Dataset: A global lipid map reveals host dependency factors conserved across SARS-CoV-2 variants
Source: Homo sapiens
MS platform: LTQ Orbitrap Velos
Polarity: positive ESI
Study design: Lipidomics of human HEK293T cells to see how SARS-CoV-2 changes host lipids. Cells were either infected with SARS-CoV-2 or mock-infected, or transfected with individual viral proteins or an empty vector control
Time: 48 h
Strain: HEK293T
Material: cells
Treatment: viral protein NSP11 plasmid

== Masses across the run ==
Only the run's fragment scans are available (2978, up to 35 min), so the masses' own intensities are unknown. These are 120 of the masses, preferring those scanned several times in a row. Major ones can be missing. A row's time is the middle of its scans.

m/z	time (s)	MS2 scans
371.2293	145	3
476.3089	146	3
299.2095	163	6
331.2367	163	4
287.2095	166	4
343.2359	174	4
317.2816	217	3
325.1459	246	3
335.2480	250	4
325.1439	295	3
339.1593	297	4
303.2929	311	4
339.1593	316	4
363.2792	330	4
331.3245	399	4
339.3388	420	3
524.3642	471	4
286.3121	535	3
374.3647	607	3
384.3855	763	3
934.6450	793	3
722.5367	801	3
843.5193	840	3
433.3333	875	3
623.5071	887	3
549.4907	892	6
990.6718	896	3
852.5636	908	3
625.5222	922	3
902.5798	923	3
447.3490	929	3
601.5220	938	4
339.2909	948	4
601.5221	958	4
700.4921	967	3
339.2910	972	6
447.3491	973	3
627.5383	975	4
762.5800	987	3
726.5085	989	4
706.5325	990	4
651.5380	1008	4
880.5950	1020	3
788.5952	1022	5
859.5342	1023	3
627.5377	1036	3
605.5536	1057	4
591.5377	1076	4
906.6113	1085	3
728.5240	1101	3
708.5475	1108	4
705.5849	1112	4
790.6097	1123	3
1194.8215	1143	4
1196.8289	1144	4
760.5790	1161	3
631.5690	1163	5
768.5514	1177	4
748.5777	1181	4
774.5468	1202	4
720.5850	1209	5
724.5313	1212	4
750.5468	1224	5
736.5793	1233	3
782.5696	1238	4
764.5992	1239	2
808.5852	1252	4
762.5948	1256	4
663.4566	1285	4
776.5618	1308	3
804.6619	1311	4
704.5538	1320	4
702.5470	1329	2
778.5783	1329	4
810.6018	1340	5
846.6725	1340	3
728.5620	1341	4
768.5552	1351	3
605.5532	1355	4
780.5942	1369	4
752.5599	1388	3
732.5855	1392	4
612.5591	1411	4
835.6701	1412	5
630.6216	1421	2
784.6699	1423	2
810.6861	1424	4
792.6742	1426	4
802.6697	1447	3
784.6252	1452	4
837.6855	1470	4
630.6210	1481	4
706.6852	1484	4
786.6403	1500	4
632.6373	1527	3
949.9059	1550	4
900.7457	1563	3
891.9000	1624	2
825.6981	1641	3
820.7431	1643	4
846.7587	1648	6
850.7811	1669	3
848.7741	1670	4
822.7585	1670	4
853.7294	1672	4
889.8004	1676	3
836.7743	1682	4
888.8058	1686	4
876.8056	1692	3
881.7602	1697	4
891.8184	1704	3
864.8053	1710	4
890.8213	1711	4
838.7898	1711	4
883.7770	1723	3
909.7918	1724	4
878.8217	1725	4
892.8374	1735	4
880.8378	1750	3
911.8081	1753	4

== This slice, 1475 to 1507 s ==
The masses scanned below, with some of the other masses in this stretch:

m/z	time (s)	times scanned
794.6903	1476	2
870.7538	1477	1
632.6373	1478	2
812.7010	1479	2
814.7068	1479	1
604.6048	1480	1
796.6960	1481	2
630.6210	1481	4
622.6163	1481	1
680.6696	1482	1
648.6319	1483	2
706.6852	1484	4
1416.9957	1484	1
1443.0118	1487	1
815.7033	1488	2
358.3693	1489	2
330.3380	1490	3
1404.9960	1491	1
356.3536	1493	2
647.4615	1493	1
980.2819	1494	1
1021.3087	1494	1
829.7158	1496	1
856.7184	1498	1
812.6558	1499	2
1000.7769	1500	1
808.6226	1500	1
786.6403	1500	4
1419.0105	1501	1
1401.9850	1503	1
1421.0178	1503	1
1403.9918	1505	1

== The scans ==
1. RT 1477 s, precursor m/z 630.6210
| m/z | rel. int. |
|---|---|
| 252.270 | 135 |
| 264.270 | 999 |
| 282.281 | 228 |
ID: Level 3: Cer 18:1;O2/24:1 | C42H81NO3 | [M+H-H2O]+.
Annotated peaks:
  m/z 252.270 C17H34N+
  m/z 264.270 C18H34N+
  m/z 282.281 C18H36NO+

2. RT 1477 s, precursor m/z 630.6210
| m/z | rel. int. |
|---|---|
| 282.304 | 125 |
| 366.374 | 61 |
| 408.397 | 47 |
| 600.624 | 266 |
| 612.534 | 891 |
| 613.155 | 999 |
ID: Composition C42H80NO2+; not identified further. This scan alone may not settle the call. Some main peaks are unassigned, so the spectrum may be mixed.

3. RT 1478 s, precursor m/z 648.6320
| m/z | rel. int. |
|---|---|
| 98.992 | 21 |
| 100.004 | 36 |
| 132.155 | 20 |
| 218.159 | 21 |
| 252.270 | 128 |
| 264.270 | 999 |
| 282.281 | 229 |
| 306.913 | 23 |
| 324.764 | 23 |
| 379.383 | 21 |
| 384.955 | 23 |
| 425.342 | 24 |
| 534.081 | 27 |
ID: [M+H]+ of Cer 18:1;O2/24:1, C42H81NO3 (rule-based lipid annotation).
Annotated peaks:
  m/z 252.270 C17H34N+
  m/z 264.270 C18H34N+
  m/z 282.281 C18H36NO+

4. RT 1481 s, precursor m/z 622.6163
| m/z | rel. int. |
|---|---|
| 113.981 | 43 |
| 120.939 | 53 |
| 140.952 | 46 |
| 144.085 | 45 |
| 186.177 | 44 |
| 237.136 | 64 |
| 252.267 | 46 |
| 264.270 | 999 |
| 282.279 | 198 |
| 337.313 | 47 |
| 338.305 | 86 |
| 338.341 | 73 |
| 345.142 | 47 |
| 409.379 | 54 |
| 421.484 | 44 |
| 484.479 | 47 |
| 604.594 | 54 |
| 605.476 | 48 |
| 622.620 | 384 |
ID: Probably Cer 40:1;O2, C40H79NO3, as [M+H]+. This scan alone may not settle the call. (p = 0.75).
Annotated peaks:
  m/z 264.270 C18H34N+
  m/z 337.313 C22H41O2+
  m/z 622.620 C40H80NO3+ precursor

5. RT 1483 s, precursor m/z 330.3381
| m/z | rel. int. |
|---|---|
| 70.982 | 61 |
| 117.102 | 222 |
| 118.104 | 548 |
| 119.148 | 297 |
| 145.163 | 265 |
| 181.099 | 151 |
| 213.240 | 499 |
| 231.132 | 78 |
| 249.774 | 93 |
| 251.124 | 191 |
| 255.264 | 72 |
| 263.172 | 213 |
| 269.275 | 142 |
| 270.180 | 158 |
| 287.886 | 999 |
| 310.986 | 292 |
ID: Tentative composition C20H44NO2+. Some main peaks are unassigned, so the spectrum may be mixed.

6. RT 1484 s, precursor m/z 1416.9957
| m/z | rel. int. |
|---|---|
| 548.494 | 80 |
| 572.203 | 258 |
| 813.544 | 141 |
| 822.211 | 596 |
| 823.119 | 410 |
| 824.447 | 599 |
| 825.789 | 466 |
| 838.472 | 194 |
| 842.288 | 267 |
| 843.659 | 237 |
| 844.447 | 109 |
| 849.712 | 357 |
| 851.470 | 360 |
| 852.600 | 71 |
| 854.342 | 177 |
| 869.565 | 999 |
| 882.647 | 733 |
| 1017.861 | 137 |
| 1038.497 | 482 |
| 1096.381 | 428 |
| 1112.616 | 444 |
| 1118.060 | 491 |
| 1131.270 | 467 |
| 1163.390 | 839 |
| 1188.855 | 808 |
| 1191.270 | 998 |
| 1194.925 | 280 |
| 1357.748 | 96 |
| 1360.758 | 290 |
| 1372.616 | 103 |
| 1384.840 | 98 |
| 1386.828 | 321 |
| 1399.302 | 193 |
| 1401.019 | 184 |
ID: Tentative composition C77H144NO17P2+. Some main peaks are unassigned, so the spectrum may be mixed.

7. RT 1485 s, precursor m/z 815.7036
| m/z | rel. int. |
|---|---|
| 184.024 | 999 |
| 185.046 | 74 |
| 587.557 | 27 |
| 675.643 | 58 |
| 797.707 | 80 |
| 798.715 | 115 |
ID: Tentative composition C47H96N2O6P+.

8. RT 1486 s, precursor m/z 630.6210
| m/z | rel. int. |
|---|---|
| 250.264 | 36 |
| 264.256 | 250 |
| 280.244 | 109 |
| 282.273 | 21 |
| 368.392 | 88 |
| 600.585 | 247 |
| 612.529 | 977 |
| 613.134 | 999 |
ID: Composition C42H80NO2+; not identified further. This scan alone may not settle the call. Some main peaks are unassigned, so the spectrum may be mixed.

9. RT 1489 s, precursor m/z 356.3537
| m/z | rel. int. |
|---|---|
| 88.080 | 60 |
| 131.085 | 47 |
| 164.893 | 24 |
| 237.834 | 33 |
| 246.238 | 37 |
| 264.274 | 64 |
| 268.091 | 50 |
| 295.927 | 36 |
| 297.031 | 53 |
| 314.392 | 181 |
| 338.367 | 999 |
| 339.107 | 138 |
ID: Tentative composition C22H46NO2+. Some main peaks are unassigned, so the spectrum may be mixed.

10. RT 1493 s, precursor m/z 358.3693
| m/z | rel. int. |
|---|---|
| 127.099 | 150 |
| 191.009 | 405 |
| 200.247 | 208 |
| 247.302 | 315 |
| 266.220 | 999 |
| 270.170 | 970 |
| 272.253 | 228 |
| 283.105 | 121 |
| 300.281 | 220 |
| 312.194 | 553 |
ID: Tentative composition C22H48NO2+.

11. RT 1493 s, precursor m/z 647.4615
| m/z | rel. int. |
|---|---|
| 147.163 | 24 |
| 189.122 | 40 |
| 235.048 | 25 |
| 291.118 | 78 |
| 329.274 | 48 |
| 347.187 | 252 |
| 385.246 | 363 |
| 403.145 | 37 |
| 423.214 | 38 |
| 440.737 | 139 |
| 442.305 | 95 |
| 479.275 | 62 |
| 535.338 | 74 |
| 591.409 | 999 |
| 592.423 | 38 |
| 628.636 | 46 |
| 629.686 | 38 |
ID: Composition C42H64O3P+; not identified further. This scan alone may not settle the call.

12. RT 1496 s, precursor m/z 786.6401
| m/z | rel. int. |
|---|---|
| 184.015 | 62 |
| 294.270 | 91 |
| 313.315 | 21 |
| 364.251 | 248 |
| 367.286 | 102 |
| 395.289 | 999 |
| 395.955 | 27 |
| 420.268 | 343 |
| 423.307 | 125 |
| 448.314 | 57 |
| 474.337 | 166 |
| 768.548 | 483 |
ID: Tentative composition C45H89NO7P+. This scan alone may not settle the call. (p = 0.75).
Annotated peaks:
  m/z 364.251 C21H34NO4+
  m/z 367.286 C22H39O4+
  m/z 420.268 C24H39NO3P+
  m/z 474.337 C25H49NO5P+

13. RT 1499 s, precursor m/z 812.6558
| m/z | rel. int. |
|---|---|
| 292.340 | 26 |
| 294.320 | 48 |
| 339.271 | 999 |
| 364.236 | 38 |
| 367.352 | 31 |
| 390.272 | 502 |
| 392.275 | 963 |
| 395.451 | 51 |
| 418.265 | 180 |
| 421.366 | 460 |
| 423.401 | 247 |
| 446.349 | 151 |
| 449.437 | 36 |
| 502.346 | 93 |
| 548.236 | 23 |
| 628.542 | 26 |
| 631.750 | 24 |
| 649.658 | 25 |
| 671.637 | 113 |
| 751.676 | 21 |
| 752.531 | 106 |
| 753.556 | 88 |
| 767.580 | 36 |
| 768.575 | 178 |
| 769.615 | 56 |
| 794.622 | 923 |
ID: Tentatively the lipid PE O-42:3 (C47H90NO7P, [M+H]+). (p = 0.58).
Annotated peaks:
  m/z 339.271 C24H35O+
  m/z 418.265 C25H39O3P+•
  m/z 423.401 C31H51+
  m/z 671.637 C45H83O3+ (C2H8NO4P lost)
  m/z 769.615 C45H86O7P+ (C2H5N lost)
  m/z 794.622 C47H87O7P+•

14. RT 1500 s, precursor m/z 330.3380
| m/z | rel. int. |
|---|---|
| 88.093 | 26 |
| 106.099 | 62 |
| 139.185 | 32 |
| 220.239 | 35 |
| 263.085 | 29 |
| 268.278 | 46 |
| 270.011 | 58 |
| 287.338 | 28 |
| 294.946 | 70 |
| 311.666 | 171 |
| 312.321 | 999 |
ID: Tentative composition C20H44NO2+. Some main peaks are unassigned, so the spectrum may be mixed.

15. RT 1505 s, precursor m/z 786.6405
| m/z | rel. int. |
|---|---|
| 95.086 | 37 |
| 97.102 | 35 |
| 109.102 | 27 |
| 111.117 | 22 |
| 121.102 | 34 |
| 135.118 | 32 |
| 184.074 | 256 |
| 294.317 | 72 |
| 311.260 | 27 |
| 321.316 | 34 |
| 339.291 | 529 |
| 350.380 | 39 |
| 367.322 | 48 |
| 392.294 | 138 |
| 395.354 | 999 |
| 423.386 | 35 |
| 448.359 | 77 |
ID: Tentatively the lipid PE O-40:2 (C45H88NO7P, [M+H]+). (p = 0.62).
Annotated peaks:
  m/z 184.074 C5H15NO4P+
  m/z 294.317 C20H40N+
  m/z 339.291 C21H39O3+
  m/z 367.322 C23H43O3+
  m/z 392.294 C20H43NO4P+
  m/z 395.354 C25H47O3+
  m/z 448.359 C24H51NO4P+

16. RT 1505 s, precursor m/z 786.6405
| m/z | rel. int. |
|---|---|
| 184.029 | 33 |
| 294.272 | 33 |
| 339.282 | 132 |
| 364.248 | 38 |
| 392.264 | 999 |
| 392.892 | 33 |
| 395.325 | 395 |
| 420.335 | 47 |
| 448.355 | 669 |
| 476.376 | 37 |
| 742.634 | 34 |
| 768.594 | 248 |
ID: Composition C45H89NO7P+; not identified further. This scan alone may not settle the call.

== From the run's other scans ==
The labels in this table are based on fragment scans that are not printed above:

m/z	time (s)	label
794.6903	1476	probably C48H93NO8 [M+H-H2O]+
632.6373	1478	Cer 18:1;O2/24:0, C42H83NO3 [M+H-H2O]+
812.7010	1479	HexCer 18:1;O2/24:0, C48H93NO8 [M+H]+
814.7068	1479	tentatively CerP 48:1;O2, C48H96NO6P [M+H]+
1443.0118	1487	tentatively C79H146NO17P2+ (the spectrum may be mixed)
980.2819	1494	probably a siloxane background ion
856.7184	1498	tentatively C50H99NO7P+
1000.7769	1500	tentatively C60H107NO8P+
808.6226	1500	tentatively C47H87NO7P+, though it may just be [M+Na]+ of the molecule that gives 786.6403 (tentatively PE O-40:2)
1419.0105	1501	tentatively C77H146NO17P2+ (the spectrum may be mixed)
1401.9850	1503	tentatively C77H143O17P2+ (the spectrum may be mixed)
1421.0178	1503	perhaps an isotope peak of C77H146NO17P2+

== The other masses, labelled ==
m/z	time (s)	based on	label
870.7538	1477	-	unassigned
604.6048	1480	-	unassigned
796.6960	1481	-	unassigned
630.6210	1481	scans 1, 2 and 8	Cer 18:1;O2/24:1, C42H81NO3 [M+H-H2O]+
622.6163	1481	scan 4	likely Cer 40:1;O2, C40H79NO3 [M+H]+
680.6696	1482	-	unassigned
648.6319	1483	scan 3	Cer 18:1;O2/24:1, C42H81NO3 [M+H]+
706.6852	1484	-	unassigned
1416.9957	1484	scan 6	tentatively C77H144NO17P2+ (the spectrum may be mixed)
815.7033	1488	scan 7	tentatively C47H96N2O6P+
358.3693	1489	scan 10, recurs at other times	tentatively C22H48NO2+ (perhaps background, or a peak's tail)
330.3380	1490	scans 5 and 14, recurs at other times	tentatively C20H44NO2+ (the spectrum may be mixed) (perhaps background, or a peak's tail)
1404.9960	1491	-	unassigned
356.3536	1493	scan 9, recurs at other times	tentatively C22H46NO2+ (the spectrum may be mixed) (perhaps background, or a peak's tail)
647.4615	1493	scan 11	probably C42H64O3P+
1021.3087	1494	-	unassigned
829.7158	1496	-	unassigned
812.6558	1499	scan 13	tentatively PE O-42:3, C47H90NO7P [M+H]+
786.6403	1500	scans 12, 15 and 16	tentatively PE O-40:2, C45H88NO7P [M+H]+
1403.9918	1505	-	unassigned